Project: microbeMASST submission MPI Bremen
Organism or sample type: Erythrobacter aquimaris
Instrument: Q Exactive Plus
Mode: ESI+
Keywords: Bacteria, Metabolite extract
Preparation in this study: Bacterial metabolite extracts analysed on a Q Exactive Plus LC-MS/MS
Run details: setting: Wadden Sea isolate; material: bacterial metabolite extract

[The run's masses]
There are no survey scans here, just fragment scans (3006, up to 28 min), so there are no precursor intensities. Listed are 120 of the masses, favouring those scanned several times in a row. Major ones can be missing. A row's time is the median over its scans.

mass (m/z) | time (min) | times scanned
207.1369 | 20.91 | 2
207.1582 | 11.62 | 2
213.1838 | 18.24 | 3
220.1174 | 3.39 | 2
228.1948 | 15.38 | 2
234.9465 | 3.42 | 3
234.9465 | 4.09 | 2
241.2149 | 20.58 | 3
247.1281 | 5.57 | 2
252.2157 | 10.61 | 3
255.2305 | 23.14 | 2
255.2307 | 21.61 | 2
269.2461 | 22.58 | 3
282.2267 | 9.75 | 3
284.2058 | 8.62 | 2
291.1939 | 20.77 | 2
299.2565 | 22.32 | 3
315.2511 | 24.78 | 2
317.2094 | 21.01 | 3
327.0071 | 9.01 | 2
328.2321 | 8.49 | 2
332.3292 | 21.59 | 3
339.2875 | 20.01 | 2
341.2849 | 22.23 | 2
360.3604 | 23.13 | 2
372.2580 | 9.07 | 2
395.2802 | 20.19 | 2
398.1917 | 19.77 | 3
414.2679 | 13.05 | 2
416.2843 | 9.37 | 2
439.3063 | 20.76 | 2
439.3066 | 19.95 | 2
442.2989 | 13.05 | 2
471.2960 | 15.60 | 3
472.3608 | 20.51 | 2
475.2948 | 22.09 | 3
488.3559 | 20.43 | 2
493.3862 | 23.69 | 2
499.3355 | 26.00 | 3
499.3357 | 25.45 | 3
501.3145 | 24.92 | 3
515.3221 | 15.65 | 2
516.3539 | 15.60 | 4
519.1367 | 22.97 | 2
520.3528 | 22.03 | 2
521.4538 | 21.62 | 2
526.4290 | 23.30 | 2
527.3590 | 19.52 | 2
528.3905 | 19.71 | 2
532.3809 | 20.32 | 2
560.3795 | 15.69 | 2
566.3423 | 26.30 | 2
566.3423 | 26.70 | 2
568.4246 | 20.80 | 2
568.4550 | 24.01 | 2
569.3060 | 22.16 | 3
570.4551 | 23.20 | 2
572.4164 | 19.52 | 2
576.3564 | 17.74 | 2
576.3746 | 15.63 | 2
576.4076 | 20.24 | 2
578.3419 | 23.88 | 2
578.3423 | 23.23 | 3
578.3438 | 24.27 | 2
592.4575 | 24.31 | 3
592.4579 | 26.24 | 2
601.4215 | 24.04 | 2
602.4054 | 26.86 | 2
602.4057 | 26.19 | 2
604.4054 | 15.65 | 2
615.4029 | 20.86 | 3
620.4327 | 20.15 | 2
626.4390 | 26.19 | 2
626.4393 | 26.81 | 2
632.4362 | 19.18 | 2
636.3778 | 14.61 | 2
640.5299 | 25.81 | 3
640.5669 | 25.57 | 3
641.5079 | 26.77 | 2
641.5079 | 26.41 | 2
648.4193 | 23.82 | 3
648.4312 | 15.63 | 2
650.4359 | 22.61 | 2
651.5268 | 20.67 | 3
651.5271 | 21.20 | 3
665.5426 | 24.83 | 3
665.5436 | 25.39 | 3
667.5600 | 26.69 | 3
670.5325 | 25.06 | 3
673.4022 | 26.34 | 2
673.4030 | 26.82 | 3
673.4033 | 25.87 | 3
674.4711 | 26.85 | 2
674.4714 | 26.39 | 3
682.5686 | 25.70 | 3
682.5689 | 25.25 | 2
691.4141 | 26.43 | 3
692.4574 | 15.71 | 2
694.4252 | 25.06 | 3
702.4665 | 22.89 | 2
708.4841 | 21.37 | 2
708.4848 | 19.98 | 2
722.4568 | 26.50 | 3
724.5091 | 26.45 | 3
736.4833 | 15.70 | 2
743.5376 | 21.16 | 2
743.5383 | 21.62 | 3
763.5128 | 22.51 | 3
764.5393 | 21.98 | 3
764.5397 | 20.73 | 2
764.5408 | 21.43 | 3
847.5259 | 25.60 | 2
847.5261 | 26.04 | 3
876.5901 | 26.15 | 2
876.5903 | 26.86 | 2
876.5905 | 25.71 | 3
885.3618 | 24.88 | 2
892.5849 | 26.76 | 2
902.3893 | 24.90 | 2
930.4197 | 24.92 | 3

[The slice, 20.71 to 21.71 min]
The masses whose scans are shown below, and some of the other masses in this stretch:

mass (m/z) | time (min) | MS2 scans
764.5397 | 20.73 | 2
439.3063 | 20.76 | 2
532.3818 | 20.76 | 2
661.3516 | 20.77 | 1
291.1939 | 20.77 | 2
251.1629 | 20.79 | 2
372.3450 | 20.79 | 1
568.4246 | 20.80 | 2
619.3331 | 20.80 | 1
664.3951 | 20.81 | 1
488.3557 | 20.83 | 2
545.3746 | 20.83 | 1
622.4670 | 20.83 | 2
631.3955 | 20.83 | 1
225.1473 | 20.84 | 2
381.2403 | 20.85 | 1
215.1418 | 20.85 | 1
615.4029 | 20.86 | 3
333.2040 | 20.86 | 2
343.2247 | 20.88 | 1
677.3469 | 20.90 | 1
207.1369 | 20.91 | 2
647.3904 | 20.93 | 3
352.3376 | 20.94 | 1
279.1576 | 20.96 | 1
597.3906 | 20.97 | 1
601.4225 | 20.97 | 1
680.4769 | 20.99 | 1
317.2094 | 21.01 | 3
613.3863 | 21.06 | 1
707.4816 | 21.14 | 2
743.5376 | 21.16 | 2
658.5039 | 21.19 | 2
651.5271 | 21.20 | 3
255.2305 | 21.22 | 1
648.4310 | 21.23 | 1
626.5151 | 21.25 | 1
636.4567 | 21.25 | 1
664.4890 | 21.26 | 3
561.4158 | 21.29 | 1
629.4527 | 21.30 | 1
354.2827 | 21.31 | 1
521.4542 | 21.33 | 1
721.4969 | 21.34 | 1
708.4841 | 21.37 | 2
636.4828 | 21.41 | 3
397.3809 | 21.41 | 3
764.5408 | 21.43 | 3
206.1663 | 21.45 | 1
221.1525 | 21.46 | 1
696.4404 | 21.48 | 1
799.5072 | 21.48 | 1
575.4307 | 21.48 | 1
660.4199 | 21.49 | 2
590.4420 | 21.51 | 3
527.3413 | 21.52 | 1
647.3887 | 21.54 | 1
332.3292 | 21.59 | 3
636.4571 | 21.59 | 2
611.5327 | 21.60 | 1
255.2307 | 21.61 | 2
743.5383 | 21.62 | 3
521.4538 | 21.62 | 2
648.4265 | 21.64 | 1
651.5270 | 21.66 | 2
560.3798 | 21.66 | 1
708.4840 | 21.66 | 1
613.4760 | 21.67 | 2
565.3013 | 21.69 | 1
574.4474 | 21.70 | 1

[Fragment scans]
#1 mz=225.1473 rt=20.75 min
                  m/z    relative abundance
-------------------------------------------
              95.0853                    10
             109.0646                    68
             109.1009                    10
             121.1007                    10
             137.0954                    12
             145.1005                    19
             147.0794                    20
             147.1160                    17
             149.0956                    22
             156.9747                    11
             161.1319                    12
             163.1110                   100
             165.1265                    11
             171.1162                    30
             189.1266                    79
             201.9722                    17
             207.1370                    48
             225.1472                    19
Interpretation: The ion is C13H21O3+. (p = 1.00).
Peak formulas, by exact mass: 225.1472 = C13H21O3+ (precursor); 207.1370 = C13H19O2+ loss of H2O; 189.1266 = C13H17O+ loss of 2 H2O; 171.1162 = C13H15+ loss of 3 H2O; 165.1265 = C11H17O+ loss of C2H4O2; 163.1110 = C11H15O+ loss of C2H6O2; 161.1319 = C12H17+ loss of CH2O2 + H2O; 149.0956 = C10H13O+ loss of C3H8O2; 147.1160 = C11H15+ loss of C2H6O3; 147.0794 = C10H11O+; 145.1005 = C11H13+; 137.0954 = C9H13O+ loss of C4H8O2; 121.1007 = C9H13+; 109.1009 = C8H13+; 109.0646 = C7H9O+; 95.0853 = C7H11+

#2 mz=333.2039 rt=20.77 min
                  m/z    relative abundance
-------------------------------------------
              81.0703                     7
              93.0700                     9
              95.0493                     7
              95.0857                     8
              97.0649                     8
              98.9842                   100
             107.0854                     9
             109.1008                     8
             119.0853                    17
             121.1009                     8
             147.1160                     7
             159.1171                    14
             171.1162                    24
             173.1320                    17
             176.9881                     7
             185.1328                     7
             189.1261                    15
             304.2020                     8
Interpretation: Ion C20H29O4+, likely [M+H]+ of C20H28O4; structure open.

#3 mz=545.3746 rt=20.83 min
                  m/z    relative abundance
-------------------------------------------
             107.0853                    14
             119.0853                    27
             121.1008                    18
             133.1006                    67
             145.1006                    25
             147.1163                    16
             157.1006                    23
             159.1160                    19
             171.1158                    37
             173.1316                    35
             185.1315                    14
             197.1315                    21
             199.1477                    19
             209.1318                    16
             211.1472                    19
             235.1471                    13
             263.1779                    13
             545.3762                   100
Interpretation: Ion C40H49O+, likely [M+H]+ of C40H48O; structure open. (p = 0.73). Class: Prenol lipids.
Peak formulas, by exact mass: 545.3762 = C40H49O+ (precursor); 263.1779 = C20H23+; 235.1471 = C18H19+; 211.1472 = C16H19+; 209.1318 = C16H17+; 199.1477 = C15H19+; 197.1315 = C15H17+; 185.1315 = C14H17+; 173.1316 = C13H17+; 171.1158 = C13H15+; 159.1160 = C12H15+; 157.1006 = C12H13+; 147.1163 = C11H15+; 145.1006 = C11H13+; 133.1006 = C10H13+; 121.1008 = C9H13+; 119.0853 = C9H11+; 107.0853 = C8H11+

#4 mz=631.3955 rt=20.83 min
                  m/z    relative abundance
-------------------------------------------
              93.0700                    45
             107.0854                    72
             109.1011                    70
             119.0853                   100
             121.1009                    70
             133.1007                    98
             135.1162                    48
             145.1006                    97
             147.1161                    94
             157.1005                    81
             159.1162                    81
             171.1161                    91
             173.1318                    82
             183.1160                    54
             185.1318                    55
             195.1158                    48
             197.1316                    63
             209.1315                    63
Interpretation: The ion is C40H55O6+. (p = 0.95). Class: Prenol lipids.
Peak formulas, by exact mass: 209.1315 = C16H17+; 197.1316 = C15H17+; 195.1158 = C15H15+; 185.1318 = C14H17+; 183.1160 = C14H15+; 173.1318 = C13H17+; 171.1161 = C13H15+; 159.1162 = C12H15+; 157.1005 = C12H13+; 147.1161 = C11H15+; 145.1006 = C11H13+; 135.1162 = C10H15+; 133.1007 = C10H13+; 121.1009 = C9H13+; 119.0853 = C9H11+; 109.1011 = C8H13+; 107.0854 = C8H11+; 93.0700 = C7H9+

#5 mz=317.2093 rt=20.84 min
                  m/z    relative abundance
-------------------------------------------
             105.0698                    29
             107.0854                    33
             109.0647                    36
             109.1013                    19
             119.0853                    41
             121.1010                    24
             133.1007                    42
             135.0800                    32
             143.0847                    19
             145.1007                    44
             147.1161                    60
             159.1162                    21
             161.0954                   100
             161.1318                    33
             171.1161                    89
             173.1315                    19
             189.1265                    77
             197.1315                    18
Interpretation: Ion C20H29O3+, likely [M+H]+ of C20H28O3; structure open. (p = 0.80).
Peak formulas, by exact mass: 197.1315 = C15H17+; 189.1265 = C13H17O+; 173.1315 = C13H17+; 171.1161 = C13H15+; 161.1318 = C12H17+; 161.0954 = C11H13O+; 159.1162 = C12H15+; 147.1161 = C11H15+; 145.1007 = C11H13+; 143.0847 = C11H11+; 135.0800 = C9H11O+; 133.1007 = C10H13+; 121.1010 = C9H13+; 119.0853 = C9H11+; 109.1013 = C8H13+; 109.0647 = C7H9O+; 107.0854 = C8H11+; 105.0698 = C8H9+

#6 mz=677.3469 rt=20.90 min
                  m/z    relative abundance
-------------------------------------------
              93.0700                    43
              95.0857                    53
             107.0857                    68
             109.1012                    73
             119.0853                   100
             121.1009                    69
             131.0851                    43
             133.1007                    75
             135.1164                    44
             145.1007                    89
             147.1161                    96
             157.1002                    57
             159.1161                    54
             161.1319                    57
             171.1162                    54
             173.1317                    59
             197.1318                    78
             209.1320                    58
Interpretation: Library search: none. Ranked ion formulas (unconfirmed): C29H58O15P+, score 0.26; C36H53O12+, score 0.14; C34H54NaO12+, score 0.09. Fragments with one fitting formula: 173.1317 C13H17+, 171.1162 C13H15+, 161.1319 C12H17+, 159.1161 C12H15+, 157.1002 C12H13+, 147.1161 C11H15+, 145.1007 C11H13+, 135.1164 C10H15+, 133.1007 C10H13+, 131.0851 C10H11+, 121.1009 C9H13+, 119.0853 C9H11+, 109.1012 C8H13+, 107.0857 C8H11+, 95.0857 C7H11+, 93.0700 C7H9+.

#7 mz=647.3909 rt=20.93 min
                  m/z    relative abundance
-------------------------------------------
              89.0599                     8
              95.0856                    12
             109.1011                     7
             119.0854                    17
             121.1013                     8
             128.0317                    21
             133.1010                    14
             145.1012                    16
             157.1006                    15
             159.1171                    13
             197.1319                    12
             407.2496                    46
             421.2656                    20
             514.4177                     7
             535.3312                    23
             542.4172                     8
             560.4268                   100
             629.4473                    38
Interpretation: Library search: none. Formula: undetermined. Fragments with one fitting formula: 159.1171 C12H15+, 157.1006 C12H13+, 145.1012 C11H13+, 133.1010 C10H13+, 121.1013 C9H13+, 119.0854 C9H11+, 109.1011 C8H13+, 95.0856 C7H11+, 89.0599 C4H9O2+.

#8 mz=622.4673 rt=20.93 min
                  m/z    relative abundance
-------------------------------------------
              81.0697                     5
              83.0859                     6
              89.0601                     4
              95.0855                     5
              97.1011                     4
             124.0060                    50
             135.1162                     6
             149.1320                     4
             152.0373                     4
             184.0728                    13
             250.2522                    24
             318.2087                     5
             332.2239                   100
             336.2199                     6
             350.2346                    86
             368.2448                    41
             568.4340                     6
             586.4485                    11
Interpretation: Best ion formula, uncertain: C33H68NO7S+. This ion alone may not settle the call. (p = 0.57).
Peak formulas, by exact mass: 586.4485 = C33H64NO5S+ loss of 2 H2O; 368.2448 = C17H38NO5S+; 350.2346 = C17H36NO4S+; 336.2199 = C16H34NO4S+; 332.2239 = C17H34NO3S+; 318.2087 = C16H32NO3S+; 250.2522 = C17H32N+; 152.0373 = C4H10NO3S+; 135.1162 = C10H15+; 124.0060 = C2H6NO3S+; 95.0855 = C7H11+; 83.0859 = C6H11+; 81.0697 = C6H9+

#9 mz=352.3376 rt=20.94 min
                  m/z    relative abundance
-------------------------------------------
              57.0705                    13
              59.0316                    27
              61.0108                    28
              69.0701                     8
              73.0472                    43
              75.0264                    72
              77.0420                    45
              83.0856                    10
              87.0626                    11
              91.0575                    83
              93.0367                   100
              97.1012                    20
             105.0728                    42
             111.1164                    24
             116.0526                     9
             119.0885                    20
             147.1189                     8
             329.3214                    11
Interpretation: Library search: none. Formula: undetermined. Fragments with one fitting formula: 111.1164 C8H15+, 97.1012 C7H13+, 83.0856 C6H11+, 69.0701 C5H9+, 57.0705 C4H9+.

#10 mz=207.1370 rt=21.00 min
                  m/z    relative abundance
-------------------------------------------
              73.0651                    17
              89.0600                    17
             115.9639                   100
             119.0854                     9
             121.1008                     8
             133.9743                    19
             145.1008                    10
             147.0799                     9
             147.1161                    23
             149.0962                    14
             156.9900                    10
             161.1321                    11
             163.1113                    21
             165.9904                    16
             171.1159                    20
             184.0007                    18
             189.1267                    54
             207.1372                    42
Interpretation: The ion is C13H19O2+. (p = 0.99).
Peak formulas, by exact mass: 207.1372 = C13H19O2+ (precursor); 189.1267 = C13H17O+ loss of H2O; 171.1159 = C13H15+ loss of 2 H2O; 163.1113 = C11H15O+ loss of C2H4O; 161.1321 = C12H17+ loss of CH2O2; 149.0962 = C10H13O+ loss of C3H6O; 147.1161 = C11H15+ loss of C2H4O2; 147.0799 = C10H11O+ loss of C3H8O; 145.1008 = C11H13+ loss of C2H6O2; 121.1008 = C9H13+ loss of C4H6O2; 119.0854 = C9H11+ loss of C4H8O2; 73.0651 = C4H9O+

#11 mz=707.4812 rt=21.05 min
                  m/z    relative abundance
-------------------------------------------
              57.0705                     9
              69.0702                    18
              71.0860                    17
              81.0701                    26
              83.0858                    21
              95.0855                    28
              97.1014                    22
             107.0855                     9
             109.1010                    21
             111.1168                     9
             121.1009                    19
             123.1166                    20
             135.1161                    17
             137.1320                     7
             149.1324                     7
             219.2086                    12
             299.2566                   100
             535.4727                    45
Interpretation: Ion C37H72O10P+, likely [M+H]+ of C37H71O10P; structure open. (p = 0.89). Class: Glycerophospholipids.
Peak formulas, by exact mass: 535.4727 = C34H63O4+; 299.2566 = C18H35O3+; 149.1324 = C11H17+; 137.1320 = C10H17+; 135.1161 = C10H15+; 123.1166 = C9H15+; 121.1009 = C9H13+; 111.1168 = C8H15+; 109.1010 = C8H13+; 107.0855 = C8H11+; 97.1014 = C7H13+; 95.0855 = C7H11+; 83.0858 = C6H11+; 81.0701 = C6H9+; 71.0860 = C5H11+; 69.0702 = C5H9+; 57.0705 = C4H9+

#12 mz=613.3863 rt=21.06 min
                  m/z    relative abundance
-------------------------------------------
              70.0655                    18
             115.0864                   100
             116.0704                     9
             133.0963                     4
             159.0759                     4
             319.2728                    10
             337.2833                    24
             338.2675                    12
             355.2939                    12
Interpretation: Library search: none. Formula: undetermined. Fragments with one fitting formula: 116.0704 C5H10NO2+, 115.0864 C5H11N2O+, 70.0655 C4H8N+. Often a marker: 70.0655 (proline immonium); isomers are possible.

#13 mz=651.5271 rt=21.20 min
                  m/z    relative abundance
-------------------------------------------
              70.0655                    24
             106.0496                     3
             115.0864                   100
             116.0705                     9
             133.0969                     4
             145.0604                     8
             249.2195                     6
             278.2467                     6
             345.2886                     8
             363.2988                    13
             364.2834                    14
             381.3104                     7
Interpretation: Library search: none. Ranked ion formulas (unconfirmed): C38H71N2O6+, score 0.44. Fragments with one fitting formula: 145.0604 C5H9N2O3+, 116.0705 C5H10NO2+, 115.0864 C5H11N2O+, 70.0655 C4H8N+. Often a marker: 70.0655 (proline immonium); isomers are possible.

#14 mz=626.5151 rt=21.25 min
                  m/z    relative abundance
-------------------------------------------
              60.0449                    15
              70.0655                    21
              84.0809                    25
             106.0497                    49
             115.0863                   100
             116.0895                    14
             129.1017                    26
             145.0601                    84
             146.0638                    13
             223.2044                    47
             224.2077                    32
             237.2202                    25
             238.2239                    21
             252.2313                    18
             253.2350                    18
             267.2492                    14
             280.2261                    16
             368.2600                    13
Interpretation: Ion C36H69N2O6+, likely [M+H]+ of C36H68N2O6; structure open. What was isolated is the M+1 isotope of that ion. (p = 0.82)

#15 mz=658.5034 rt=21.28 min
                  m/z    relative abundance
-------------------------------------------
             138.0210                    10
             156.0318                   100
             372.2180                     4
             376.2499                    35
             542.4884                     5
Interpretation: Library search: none. Ranked ion formulas (unconfirmed): C37H72NO6S+, score 0.39.

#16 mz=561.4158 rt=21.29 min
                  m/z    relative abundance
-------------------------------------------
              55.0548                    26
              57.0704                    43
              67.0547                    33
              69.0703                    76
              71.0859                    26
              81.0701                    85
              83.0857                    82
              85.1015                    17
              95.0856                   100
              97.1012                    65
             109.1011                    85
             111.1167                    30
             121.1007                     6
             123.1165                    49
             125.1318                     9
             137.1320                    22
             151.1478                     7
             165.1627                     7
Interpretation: Best ion formula, uncertain: C31H61O6S+. This ion alone may not settle the call. (p = 0.78).
Peak formulas, by exact mass: 165.1627 = C12H21+; 151.1478 = C11H19+; 137.1320 = C10H17+; 125.1318 = C9H17+; 123.1165 = C9H15+; 121.1007 = C9H13+; 111.1167 = C8H15+; 109.1011 = C8H13+; 97.1012 = C7H13+; 95.0856 = C7H11+; 85.1015 = C6H13+; 83.0857 = C6H11+; 81.0701 = C6H9+; 71.0859 = C5H11+; 69.0703 = C5H9+; 67.0547 = C5H7+; 57.0704 = C4H9+; 55.0548 = C4H7+

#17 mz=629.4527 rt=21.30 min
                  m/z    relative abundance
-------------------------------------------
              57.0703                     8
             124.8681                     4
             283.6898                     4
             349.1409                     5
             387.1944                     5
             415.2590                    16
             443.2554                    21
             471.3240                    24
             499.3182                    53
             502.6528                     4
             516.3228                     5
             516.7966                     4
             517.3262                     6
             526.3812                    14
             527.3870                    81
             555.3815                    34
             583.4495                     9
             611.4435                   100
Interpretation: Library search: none. Ranked ion formulas (unconfirmed): C42H61O4+, score 0.89. The first would be C42H60O4 as [M+H]+. If C42H61O4+: peaks explained: 611.4435 C42H59O3+, 583.4495 C41H59O2+, 555.3815 C38H51O3+, 527.3870 C37H51O2+, 499.3182 C34H43O3+, 471.3240 C33H43O2+, 443.2554 C30H35O3+, 387.1944 C26H27O3+, 57.0703 C4H9+. Neutral losses: H2O to 611.4435.

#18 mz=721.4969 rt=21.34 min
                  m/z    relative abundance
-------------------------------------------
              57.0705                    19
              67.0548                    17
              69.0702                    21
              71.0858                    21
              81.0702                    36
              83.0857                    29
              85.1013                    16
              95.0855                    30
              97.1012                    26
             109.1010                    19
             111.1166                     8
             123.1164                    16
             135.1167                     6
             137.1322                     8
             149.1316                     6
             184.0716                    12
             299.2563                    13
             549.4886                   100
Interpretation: Ion C38H74O10P+, likely [M+H]+ of C38H73O10P; structure open. (p = 0.94). Class: Glycerophospholipids.
Peak formulas, by exact mass: 549.4886 = C35H65O4+; 299.2563 = C18H35O3+; 149.1316 = C11H17+; 137.1322 = C10H17+; 135.1167 = C10H15+; 123.1164 = C9H15+; 111.1166 = C8H15+; 109.1010 = C8H13+; 97.1012 = C7H13+; 95.0855 = C7H11+; 85.1013 = C6H13+; 83.0857 = C6H11+; 81.0702 = C6H9+; 71.0858 = C5H11+; 69.0702 = C5H9+; 67.0548 = C5H7+; 57.0705 = C4H9+

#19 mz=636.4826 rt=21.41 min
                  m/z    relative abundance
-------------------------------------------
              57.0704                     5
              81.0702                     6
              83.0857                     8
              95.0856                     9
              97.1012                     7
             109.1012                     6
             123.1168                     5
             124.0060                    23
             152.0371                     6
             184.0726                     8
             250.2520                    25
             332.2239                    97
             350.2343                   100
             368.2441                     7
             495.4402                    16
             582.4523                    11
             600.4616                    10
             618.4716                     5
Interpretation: Best ion formula, uncertain: C34H70NO7S+. (p = 0.55).
Peak formulas, by exact mass: 582.4523 = C34H64NO4S+ loss of 3 H2O; 495.4402 = C31H59O4+; 350.2343 = C17H36NO4S+; 332.2239 = C17H34NO3S+; 250.2520 = C17H32N+; 152.0371 = C4H10NO3S+; 124.0060 = C2H6NO3S+; 123.1168 = C9H15+; 109.1012 = C8H13+; 97.1012 = C7H13+; 95.0856 = C7H11+; 83.0857 = C6H11+; 81.0702 = C6H9+; 57.0704 = C4H9+

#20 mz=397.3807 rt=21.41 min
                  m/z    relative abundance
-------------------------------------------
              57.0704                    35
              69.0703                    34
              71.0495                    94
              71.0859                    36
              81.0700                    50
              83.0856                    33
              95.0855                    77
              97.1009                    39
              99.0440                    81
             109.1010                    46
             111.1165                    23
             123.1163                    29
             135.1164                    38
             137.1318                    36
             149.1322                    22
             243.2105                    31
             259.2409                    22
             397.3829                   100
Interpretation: The ion is C29H49+. (p = 0.97). Class: Steroids and steroid derivatives. A better scan would help confirm this.
Peak formulas, by exact mass: 397.3829 = C29H49+ (precursor); 259.2409 = C19H31+; 243.2105 = C18H27+; 149.1322 = C11H17+; 137.1318 = C10H17+; 135.1164 = C10H15+; 123.1163 = C9H15+; 111.1165 = C8H15+; 109.1010 = C8H13+; 97.1009 = C7H13+; 95.0855 = C7H11+; 83.0856 = C6H11+; 81.0700 = C6H9+; 71.0859 = C5H11+; 69.0703 = C5H9+; 57.0704 = C4H9+

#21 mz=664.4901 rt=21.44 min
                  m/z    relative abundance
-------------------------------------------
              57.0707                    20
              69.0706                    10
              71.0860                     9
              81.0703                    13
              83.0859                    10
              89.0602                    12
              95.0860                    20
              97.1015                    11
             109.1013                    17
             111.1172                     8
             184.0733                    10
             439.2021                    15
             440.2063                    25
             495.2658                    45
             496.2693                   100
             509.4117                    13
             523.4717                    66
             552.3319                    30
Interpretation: The ion is C35H71NO8P+. Much of the strong signal is not assigned to this ion.

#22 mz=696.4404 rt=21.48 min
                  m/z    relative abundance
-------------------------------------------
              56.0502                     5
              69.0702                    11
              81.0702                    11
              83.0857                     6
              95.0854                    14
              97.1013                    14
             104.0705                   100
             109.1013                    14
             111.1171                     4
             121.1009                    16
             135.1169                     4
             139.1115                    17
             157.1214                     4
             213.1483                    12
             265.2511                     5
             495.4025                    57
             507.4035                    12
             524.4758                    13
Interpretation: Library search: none. Ranked ion formulas (unconfirmed): C34H67NO11P+, score 0.53. If C34H67NO11P+: assigned product ions: 507.4035 C31H55O5+, 495.4025 C30H55O5+, 265.2511 C18H33O+, 213.1483 C12H21O3+, 139.1115 C9H15O+, 121.1009 C9H13+, 111.1171 C8H15+, 109.1013 C8H13+, 104.0705 C4H10NO2+, 97.1013 C7H13+, 95.0854 C7H11+, 83.0857 C6H11+, 81.0702 C6H9+, 69.0702 C5H9+, 56.0502 C3H6N+.

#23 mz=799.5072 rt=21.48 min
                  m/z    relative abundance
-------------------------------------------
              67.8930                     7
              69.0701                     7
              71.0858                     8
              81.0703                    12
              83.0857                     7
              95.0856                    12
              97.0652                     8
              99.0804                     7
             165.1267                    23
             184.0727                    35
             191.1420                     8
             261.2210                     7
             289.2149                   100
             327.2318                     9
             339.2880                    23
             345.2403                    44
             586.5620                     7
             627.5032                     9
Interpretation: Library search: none. Formula: undetermined. Fragments with one fitting formula: 99.0804 C6H11O+, 97.0652 C6H9O+, 95.0856 C7H11+, 83.0857 C6H11+, 81.0703 C6H9+, 71.0858 C5H11+, 69.0701 C5H9+.

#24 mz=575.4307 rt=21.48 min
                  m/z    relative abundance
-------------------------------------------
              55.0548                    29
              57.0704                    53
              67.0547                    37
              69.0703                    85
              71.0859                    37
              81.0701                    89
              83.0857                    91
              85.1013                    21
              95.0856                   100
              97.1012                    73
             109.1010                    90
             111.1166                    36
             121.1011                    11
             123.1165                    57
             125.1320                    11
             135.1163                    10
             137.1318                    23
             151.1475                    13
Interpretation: Best ion formula, uncertain: C32H63O6S+. This ion alone may not settle the call. (p = 0.75).
Peak formulas, by exact mass: 151.1475 = C11H19+; 137.1318 = C10H17+; 135.1163 = C10H15+; 125.1320 = C9H17+; 123.1165 = C9H15+; 121.1011 = C9H13+; 111.1166 = C8H15+; 109.1010 = C8H13+; 97.1012 = C7H13+; 95.0856 = C7H11+; 85.1013 = C6H13+; 83.0857 = C6H11+; 81.0701 = C6H9+; 71.0859 = C5H11+; 69.0703 = C5H9+; 67.0547 = C5H7+; 57.0704 = C4H9+; 55.0548 = C4H7+

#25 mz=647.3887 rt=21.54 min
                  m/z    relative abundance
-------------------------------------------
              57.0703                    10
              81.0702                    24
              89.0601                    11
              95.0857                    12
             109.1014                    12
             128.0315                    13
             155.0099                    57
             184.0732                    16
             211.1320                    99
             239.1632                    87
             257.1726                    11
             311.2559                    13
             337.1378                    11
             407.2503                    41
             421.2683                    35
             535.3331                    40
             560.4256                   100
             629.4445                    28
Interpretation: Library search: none. Formula: undetermined. Fragments with one fitting formula: 109.1014 C8H13+, 95.0857 C7H11+, 89.0601 C4H9O2+, 81.0702 C6H9+, 57.0703 C4H9+.

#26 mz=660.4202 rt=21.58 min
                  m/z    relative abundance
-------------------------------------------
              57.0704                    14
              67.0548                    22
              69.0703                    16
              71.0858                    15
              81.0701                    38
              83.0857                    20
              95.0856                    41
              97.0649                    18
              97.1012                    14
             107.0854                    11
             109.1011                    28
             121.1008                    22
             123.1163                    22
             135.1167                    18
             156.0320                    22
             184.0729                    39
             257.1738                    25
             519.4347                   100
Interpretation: Best ion formula, uncertain: C34H63NO9P+. (p = 0.67).
Peak formulas, by exact mass: 257.1738 = C14H25O4+; 184.0729 = C5H15NO4P+; 135.1167 = C10H15+; 123.1163 = C9H15+; 121.1008 = C9H13+; 109.1011 = C8H13+; 107.0854 = C8H11+; 97.1012 = C7H13+; 97.0649 = C6H9O+; 95.0856 = C7H11+; 83.0857 = C6H11+; 81.0701 = C6H9+; 71.0858 = C5H11+; 69.0703 = C5H9+; 67.0548 = C5H7+; 57.0704 = C4H9+

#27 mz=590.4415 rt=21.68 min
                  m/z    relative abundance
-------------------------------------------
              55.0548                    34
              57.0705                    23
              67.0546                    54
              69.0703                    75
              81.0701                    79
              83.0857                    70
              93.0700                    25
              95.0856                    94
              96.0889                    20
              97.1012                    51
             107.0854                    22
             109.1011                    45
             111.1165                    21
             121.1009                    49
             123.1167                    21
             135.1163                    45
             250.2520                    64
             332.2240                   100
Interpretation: Ion C32H64NO6S+, likely [M+H]+ of C32H63NO6S; structure open. (p = 0.76).
Peak formulas, by exact mass: 332.2240 = C17H34NO3S+; 250.2520 = C17H32N+; 135.1163 = C10H15+; 123.1167 = C9H15+; 121.1009 = C9H13+; 111.1165 = C8H15+; 109.1011 = C8H13+; 107.0854 = C8H11+; 97.1012 = C7H13+; 95.0856 = C7H11+; 93.0700 = C7H9+; 83.0857 = C6H11+; 81.0701 = C6H9+; 69.0703 = C5H9+; 67.0546 = C5H7+; 57.0705 = C4H9+; 55.0548 = C4H7+

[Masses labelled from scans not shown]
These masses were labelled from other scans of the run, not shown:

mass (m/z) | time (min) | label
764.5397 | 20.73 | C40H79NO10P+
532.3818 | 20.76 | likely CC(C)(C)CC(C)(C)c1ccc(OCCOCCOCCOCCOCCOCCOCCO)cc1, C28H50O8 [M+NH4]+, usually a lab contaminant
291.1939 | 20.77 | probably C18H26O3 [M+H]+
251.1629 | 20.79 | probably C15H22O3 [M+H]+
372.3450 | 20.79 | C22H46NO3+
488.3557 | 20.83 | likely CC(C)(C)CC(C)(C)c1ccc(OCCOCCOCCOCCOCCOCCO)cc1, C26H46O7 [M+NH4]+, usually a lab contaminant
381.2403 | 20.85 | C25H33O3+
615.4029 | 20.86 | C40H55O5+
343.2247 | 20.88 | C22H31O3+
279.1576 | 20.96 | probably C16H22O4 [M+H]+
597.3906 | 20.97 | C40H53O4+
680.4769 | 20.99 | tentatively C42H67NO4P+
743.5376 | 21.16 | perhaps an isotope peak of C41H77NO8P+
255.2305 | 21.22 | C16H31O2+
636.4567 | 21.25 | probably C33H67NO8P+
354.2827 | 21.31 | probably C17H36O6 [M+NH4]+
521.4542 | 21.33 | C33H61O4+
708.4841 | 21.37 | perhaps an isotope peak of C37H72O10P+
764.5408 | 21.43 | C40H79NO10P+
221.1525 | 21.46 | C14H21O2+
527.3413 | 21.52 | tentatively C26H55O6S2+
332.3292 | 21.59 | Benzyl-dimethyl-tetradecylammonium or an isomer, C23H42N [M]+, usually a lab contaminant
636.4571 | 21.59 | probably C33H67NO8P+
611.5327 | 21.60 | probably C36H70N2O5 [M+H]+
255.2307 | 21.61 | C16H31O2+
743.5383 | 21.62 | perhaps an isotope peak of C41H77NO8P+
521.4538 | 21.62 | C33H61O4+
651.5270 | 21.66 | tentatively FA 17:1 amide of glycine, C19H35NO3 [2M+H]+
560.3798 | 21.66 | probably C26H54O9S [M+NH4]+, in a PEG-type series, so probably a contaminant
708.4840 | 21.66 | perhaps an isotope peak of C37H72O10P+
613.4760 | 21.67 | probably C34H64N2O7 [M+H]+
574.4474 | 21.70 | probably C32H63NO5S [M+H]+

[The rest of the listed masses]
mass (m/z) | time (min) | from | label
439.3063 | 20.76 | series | likely an ethoxylated polymer, in a series with steps of C2H4O
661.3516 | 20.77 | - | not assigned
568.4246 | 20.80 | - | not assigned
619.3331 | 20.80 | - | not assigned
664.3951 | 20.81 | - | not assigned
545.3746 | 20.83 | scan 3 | probably C40H48O [M+H]+
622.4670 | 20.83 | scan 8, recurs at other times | tentatively C33H68NO7S+ (perhaps background, or a peak's tail)
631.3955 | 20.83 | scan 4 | C40H55O6+
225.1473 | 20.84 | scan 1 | C13H21O3+
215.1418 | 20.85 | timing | probably [M+H-2H2O]+ of the molecule that gives 251.1629 (C15H22O3)
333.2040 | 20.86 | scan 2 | probably C20H28O4 [M+H]+
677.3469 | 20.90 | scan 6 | not assigned
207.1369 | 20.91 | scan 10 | C13H19O2+
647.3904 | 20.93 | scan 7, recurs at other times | not assigned (perhaps background, or a peak's tail)
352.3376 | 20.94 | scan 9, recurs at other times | not assigned (perhaps background, or a peak's tail)
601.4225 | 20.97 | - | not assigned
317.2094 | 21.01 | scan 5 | probably C20H28O3 [M+H]+
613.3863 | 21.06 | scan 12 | not assigned
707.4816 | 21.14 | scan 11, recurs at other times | probably C37H71O10P [M+H]+ (perhaps background, or a peak's tail)
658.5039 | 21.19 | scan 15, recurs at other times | not assigned (perhaps background, or a peak's tail)
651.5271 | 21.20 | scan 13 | not assigned
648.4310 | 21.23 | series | likely an ethoxylated polymer, in a series with steps of C2H4O
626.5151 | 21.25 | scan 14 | perhaps an isotope peak of C36H69N2O6+
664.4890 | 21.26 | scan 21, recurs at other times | probably C35H71NO8P+ (the spectrum may be mixed) (perhaps background, or a peak's tail)
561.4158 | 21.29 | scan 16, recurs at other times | tentatively C31H61O6S+ (perhaps background, or a peak's tail)
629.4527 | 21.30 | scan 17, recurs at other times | not assigned (perhaps background, or a peak's tail)
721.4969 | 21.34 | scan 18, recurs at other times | probably C38H73O10P [M+H]+ (perhaps background, or a peak's tail)
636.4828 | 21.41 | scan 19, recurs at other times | tentatively C34H70NO7S+ (perhaps background, or a peak's tail)
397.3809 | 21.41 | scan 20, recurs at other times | probably C29H49+ (perhaps background, or a peak's tail)
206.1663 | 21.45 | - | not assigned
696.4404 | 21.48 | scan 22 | not assigned
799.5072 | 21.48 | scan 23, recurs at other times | not assigned (perhaps background, or a peak's tail)
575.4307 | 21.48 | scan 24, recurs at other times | tentatively C32H63O6S+ (perhaps background, or a peak's tail)
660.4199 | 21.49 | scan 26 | tentatively C34H63NO9P+
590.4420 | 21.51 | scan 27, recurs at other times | probably C32H63NO6S [M+H]+ (perhaps background, or a peak's tail)
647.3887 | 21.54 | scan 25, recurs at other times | not assigned (perhaps background, or a peak's tail)
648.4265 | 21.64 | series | likely an ethoxylated polymer, in a series with steps of C2H4O
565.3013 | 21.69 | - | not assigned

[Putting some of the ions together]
- At 20.79 min, 2 masses probably come from one molecule, C15H22O3: 251.1629 [M+H]+ and 215.1418 [M+H-2H2O]+.